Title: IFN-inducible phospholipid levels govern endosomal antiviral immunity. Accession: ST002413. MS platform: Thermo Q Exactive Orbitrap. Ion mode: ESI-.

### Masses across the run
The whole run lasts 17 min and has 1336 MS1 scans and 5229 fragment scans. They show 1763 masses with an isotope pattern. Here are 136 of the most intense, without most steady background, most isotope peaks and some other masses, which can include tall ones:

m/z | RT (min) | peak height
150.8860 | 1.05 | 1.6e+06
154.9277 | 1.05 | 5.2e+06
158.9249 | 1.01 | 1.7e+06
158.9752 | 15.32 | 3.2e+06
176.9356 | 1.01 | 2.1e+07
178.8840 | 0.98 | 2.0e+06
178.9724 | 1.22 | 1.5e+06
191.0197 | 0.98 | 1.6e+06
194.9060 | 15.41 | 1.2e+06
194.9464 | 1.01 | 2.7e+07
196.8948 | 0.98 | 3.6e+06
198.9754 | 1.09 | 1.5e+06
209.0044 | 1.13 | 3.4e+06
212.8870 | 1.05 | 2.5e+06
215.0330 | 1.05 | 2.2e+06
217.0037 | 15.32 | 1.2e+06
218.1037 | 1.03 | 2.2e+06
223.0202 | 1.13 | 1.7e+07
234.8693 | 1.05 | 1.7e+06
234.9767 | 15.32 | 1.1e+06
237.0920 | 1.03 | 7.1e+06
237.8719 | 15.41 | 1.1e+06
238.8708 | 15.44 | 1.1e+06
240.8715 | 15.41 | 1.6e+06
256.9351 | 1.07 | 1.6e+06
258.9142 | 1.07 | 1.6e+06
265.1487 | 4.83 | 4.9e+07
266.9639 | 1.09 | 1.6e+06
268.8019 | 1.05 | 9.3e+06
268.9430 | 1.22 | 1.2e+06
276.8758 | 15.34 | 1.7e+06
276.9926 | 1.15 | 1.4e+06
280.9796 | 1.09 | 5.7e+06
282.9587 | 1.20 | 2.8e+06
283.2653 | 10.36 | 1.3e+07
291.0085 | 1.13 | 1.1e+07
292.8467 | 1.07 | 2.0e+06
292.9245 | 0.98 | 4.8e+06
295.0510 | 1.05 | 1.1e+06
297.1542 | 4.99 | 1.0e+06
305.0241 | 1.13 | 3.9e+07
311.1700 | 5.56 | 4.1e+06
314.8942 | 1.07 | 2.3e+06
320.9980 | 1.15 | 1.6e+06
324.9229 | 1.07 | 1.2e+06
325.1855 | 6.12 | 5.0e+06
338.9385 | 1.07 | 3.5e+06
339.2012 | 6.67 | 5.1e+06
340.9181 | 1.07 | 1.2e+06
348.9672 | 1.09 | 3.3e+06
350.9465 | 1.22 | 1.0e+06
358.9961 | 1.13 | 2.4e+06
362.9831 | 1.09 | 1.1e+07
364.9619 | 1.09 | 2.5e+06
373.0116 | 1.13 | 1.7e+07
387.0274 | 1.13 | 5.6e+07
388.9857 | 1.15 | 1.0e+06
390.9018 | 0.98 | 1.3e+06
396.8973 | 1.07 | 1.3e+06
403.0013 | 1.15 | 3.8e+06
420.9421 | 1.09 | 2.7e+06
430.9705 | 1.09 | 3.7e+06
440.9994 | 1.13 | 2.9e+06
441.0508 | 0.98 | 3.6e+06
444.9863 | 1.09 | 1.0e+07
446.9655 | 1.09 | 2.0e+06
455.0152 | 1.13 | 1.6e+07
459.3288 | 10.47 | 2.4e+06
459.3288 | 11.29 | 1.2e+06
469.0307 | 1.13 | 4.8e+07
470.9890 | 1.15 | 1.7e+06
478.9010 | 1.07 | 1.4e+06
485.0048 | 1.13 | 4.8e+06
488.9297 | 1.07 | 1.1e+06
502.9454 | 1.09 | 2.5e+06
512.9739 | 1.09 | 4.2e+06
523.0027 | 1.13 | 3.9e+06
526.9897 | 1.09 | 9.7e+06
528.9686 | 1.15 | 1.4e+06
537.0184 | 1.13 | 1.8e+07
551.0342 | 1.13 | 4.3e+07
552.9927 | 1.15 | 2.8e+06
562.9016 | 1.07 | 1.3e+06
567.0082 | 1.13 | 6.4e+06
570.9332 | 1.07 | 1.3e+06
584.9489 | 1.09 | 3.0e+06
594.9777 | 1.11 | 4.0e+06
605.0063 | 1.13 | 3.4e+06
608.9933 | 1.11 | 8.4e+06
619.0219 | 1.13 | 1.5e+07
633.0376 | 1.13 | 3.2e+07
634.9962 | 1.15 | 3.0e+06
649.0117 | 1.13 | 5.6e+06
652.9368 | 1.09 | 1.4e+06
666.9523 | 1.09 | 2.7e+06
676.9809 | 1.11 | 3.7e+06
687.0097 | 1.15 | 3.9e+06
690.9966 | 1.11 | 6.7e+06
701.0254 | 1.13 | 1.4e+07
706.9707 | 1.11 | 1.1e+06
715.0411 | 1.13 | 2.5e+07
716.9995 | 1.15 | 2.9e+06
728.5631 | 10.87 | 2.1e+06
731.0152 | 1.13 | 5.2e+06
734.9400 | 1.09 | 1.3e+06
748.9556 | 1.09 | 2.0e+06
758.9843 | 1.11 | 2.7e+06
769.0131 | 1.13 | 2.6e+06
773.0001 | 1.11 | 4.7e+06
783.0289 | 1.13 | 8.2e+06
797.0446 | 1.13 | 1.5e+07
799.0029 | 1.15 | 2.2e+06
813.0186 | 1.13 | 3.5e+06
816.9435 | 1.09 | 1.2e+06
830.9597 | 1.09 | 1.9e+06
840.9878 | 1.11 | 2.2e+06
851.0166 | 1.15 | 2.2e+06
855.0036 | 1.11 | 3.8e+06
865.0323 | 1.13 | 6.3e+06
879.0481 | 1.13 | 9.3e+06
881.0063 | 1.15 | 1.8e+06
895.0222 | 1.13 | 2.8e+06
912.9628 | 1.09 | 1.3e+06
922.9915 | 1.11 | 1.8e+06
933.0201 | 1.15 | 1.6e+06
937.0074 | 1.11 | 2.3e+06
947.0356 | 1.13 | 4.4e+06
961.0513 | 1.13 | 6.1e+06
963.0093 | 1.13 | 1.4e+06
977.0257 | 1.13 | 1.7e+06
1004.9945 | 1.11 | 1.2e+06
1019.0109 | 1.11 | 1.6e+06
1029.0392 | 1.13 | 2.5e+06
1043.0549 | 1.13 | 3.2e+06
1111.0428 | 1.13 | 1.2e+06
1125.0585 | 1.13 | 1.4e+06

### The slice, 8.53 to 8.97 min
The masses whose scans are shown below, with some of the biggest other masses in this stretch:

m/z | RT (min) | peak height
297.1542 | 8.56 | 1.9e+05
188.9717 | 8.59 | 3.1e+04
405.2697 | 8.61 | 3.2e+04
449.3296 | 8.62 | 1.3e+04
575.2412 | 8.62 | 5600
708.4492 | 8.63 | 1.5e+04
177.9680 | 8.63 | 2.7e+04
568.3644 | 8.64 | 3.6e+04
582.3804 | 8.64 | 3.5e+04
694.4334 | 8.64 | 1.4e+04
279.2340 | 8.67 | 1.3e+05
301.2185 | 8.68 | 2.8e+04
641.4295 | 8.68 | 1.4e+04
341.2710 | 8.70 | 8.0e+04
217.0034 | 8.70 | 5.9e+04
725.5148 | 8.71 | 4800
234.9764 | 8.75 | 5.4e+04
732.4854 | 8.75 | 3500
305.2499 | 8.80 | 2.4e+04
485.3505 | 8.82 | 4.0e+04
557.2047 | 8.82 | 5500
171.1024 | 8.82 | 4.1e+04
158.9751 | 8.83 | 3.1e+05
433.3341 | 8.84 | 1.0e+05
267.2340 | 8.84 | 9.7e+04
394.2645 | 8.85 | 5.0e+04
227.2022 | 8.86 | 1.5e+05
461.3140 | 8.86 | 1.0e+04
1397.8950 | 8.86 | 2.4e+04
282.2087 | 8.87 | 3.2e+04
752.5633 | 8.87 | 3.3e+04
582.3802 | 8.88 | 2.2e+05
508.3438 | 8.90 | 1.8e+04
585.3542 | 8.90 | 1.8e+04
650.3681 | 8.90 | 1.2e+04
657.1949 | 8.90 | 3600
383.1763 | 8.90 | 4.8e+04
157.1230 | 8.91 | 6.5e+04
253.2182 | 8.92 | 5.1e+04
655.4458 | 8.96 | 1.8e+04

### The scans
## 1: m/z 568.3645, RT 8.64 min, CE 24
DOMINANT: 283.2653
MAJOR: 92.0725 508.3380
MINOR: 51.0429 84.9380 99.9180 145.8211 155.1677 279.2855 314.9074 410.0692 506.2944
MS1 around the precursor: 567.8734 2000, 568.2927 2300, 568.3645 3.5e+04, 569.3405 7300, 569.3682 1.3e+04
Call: lysophosphatidylcholine; LPC 18:0; C26H54NO7P; [M+HCOO]-.
Annotated peaks:
- 508.3380 = C25H51NO7P- loss of C2H4O2
- 506.2944 = C24H45NO8P-
- 283.2653 = C18H35O2-
- 92.0725 = C3H10NO2-

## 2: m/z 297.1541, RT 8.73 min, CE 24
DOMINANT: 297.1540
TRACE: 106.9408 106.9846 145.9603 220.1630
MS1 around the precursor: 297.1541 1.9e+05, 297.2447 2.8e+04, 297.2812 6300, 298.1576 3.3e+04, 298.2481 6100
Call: Composition C16H25O3S-; not identified further. A better scan would help confirm this.

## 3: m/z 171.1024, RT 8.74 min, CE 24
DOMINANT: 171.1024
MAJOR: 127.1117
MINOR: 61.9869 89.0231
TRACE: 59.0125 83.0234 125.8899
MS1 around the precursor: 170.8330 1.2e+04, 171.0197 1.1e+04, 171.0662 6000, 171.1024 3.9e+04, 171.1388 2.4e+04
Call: Ion formula probably C9H15O3-. A better scan would help confirm this. The spectrum may be mixed.

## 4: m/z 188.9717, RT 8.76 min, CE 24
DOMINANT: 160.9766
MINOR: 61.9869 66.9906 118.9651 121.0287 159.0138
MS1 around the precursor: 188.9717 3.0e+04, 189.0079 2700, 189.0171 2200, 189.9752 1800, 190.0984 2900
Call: Likely inorganic or metal-containing ion. A better scan would help confirm this.

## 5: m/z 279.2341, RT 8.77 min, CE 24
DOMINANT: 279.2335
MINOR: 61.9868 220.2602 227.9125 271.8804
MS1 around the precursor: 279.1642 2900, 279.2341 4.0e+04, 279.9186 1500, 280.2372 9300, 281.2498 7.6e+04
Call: Composition C18H31O2-; not identified further. A better scan would help confirm this.

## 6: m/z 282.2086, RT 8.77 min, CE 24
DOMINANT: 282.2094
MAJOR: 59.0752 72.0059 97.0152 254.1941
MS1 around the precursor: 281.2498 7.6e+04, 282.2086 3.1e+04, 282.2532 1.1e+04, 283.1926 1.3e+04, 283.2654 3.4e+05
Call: Ion formula probably C16H28NO3-. A better scan would help confirm this.

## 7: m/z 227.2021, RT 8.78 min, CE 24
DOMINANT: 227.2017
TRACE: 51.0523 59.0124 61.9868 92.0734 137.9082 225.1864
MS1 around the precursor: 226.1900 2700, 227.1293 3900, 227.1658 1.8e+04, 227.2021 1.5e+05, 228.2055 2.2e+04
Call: Ion formula probably C14H27O2-. A better scan would help confirm this.

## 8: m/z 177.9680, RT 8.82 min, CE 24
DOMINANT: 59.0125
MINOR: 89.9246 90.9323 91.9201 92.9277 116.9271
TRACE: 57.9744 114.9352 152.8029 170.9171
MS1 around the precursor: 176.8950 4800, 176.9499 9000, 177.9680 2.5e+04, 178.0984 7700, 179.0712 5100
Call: Likely inorganic or metal-containing ion.

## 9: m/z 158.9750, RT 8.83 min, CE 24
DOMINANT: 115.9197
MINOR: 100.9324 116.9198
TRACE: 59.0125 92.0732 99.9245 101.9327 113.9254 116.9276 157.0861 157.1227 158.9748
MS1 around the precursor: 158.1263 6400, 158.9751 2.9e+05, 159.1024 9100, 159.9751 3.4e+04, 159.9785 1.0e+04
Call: Likely inorganic or metal-containing ion.

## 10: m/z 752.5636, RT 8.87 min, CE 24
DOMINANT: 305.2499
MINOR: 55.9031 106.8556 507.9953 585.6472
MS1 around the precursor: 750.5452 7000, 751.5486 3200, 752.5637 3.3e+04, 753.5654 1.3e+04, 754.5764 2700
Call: Likely formula C43H80NO7P ([M-H]-, ion C43H79NO7P-). A better scan would help confirm this.
Annotated peaks:
- 305.2499 = C20H33O2-

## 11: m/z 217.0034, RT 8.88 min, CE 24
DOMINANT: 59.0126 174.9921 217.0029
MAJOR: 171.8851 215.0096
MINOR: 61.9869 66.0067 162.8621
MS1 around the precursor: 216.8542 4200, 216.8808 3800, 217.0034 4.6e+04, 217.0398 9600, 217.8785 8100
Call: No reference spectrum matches. Formula: undetermined. Losses from the precursor: C2H2O to 174.9921.

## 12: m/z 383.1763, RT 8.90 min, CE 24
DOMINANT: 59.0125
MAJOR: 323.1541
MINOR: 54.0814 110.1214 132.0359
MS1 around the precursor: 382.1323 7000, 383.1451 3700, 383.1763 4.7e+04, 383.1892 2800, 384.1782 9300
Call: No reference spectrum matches. Formula: undetermined. Losses from the precursor: C2H4O2 to 323.1541.

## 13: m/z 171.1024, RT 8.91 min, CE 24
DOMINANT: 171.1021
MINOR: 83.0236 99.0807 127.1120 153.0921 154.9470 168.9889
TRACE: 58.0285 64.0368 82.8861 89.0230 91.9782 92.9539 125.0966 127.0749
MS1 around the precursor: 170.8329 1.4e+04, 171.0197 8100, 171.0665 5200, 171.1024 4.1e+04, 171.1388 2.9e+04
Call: Ion formula probably C9H15O3-. The spectrum may be mixed.

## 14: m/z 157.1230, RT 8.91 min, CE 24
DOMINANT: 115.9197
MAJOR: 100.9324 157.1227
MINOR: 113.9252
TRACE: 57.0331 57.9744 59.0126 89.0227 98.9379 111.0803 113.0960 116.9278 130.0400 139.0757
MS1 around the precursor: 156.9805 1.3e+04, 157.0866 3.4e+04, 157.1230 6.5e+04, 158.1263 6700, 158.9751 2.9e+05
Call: Ion formula probably C9H17O2-. Much of the strong signal is not assigned to this ion. The spectrum may be mixed.

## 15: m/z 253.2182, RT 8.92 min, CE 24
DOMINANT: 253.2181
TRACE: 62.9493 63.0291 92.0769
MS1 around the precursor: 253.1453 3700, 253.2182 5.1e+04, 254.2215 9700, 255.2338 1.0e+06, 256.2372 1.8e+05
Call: Ion formula probably C16H29O2-. A better scan would help confirm this.

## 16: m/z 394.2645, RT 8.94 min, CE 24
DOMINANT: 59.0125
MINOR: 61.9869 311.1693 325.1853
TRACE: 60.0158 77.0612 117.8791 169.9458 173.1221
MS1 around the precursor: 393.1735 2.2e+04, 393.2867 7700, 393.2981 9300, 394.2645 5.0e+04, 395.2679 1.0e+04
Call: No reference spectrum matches. Candidate ion formulas, none certain: C19H40NO5S- 0.15.

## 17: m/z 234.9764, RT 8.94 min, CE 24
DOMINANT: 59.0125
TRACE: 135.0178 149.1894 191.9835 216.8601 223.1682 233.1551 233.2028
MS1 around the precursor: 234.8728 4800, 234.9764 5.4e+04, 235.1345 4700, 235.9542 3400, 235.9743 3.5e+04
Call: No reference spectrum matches. Candidate ion formulas, none certain: C6H4ClN2O6- 0.45; C4H9ClO7P- 0.15; C3H9O8P2- 0.08.

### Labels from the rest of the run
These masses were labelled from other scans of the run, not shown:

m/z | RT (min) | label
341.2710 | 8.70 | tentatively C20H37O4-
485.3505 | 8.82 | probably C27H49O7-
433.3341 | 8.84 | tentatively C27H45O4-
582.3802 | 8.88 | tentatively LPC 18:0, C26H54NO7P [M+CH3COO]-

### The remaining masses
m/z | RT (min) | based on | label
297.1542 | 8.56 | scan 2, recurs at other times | probably C16H25O3S- (perhaps background, or a peak's tail)
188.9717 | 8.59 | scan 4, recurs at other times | probably an inorganic or metal-containing ion (perhaps background, or a peak's tail)
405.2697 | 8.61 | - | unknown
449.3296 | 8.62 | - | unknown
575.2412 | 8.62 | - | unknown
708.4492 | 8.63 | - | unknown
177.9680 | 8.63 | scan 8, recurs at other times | probably an inorganic or metal-containing ion (perhaps background, or a peak's tail)
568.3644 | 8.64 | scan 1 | LPC 18:0, C26H54NO7P [M+HCOO]-
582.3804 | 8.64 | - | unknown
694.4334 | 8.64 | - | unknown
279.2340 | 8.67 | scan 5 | probably C18H31O2-
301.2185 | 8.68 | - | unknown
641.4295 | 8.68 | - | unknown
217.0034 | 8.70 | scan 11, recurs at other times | unknown (perhaps background, or a peak's tail)
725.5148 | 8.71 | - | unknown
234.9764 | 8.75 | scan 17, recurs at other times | unknown (perhaps background, or a peak's tail)
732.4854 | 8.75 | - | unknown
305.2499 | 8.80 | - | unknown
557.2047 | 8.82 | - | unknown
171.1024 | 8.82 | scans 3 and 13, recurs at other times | tentatively C9H15O3- (the spectrum may be mixed) (perhaps background, or a peak's tail)
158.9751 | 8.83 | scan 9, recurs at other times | probably an inorganic or metal-containing ion (perhaps background, or a peak's tail)
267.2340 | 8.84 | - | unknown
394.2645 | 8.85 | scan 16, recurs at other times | unknown (perhaps background, or a peak's tail)
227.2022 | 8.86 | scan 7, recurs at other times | tentatively C14H27O2- (perhaps background, or a peak's tail)
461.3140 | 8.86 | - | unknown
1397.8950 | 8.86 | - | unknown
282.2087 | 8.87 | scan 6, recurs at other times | tentatively C16H28NO3- (perhaps background, or a peak's tail)
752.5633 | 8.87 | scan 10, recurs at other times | probably C43H80NO7P [M-H]- (perhaps background, or a peak's tail)
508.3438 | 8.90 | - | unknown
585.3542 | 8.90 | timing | probably [M+NO3]- of the molecule that gives 582.3802 (tentatively LPC 18:0)
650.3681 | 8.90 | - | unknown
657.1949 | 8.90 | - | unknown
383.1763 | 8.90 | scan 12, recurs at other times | unknown (perhaps background, or a peak's tail)
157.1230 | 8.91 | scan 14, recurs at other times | tentatively C9H17O2- (the spectrum may be mixed) (perhaps background, or a peak's tail)
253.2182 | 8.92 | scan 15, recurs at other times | tentatively C16H29O2- (perhaps background, or a peak's tail)
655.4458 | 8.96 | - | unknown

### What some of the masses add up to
- At 8.88 min, 2 masses probably come from one molecule, tentatively LPC 18:0 (C26H54NO7P): 582.3802 [M+CH3COO]- and 585.3542 [M+NO3]-.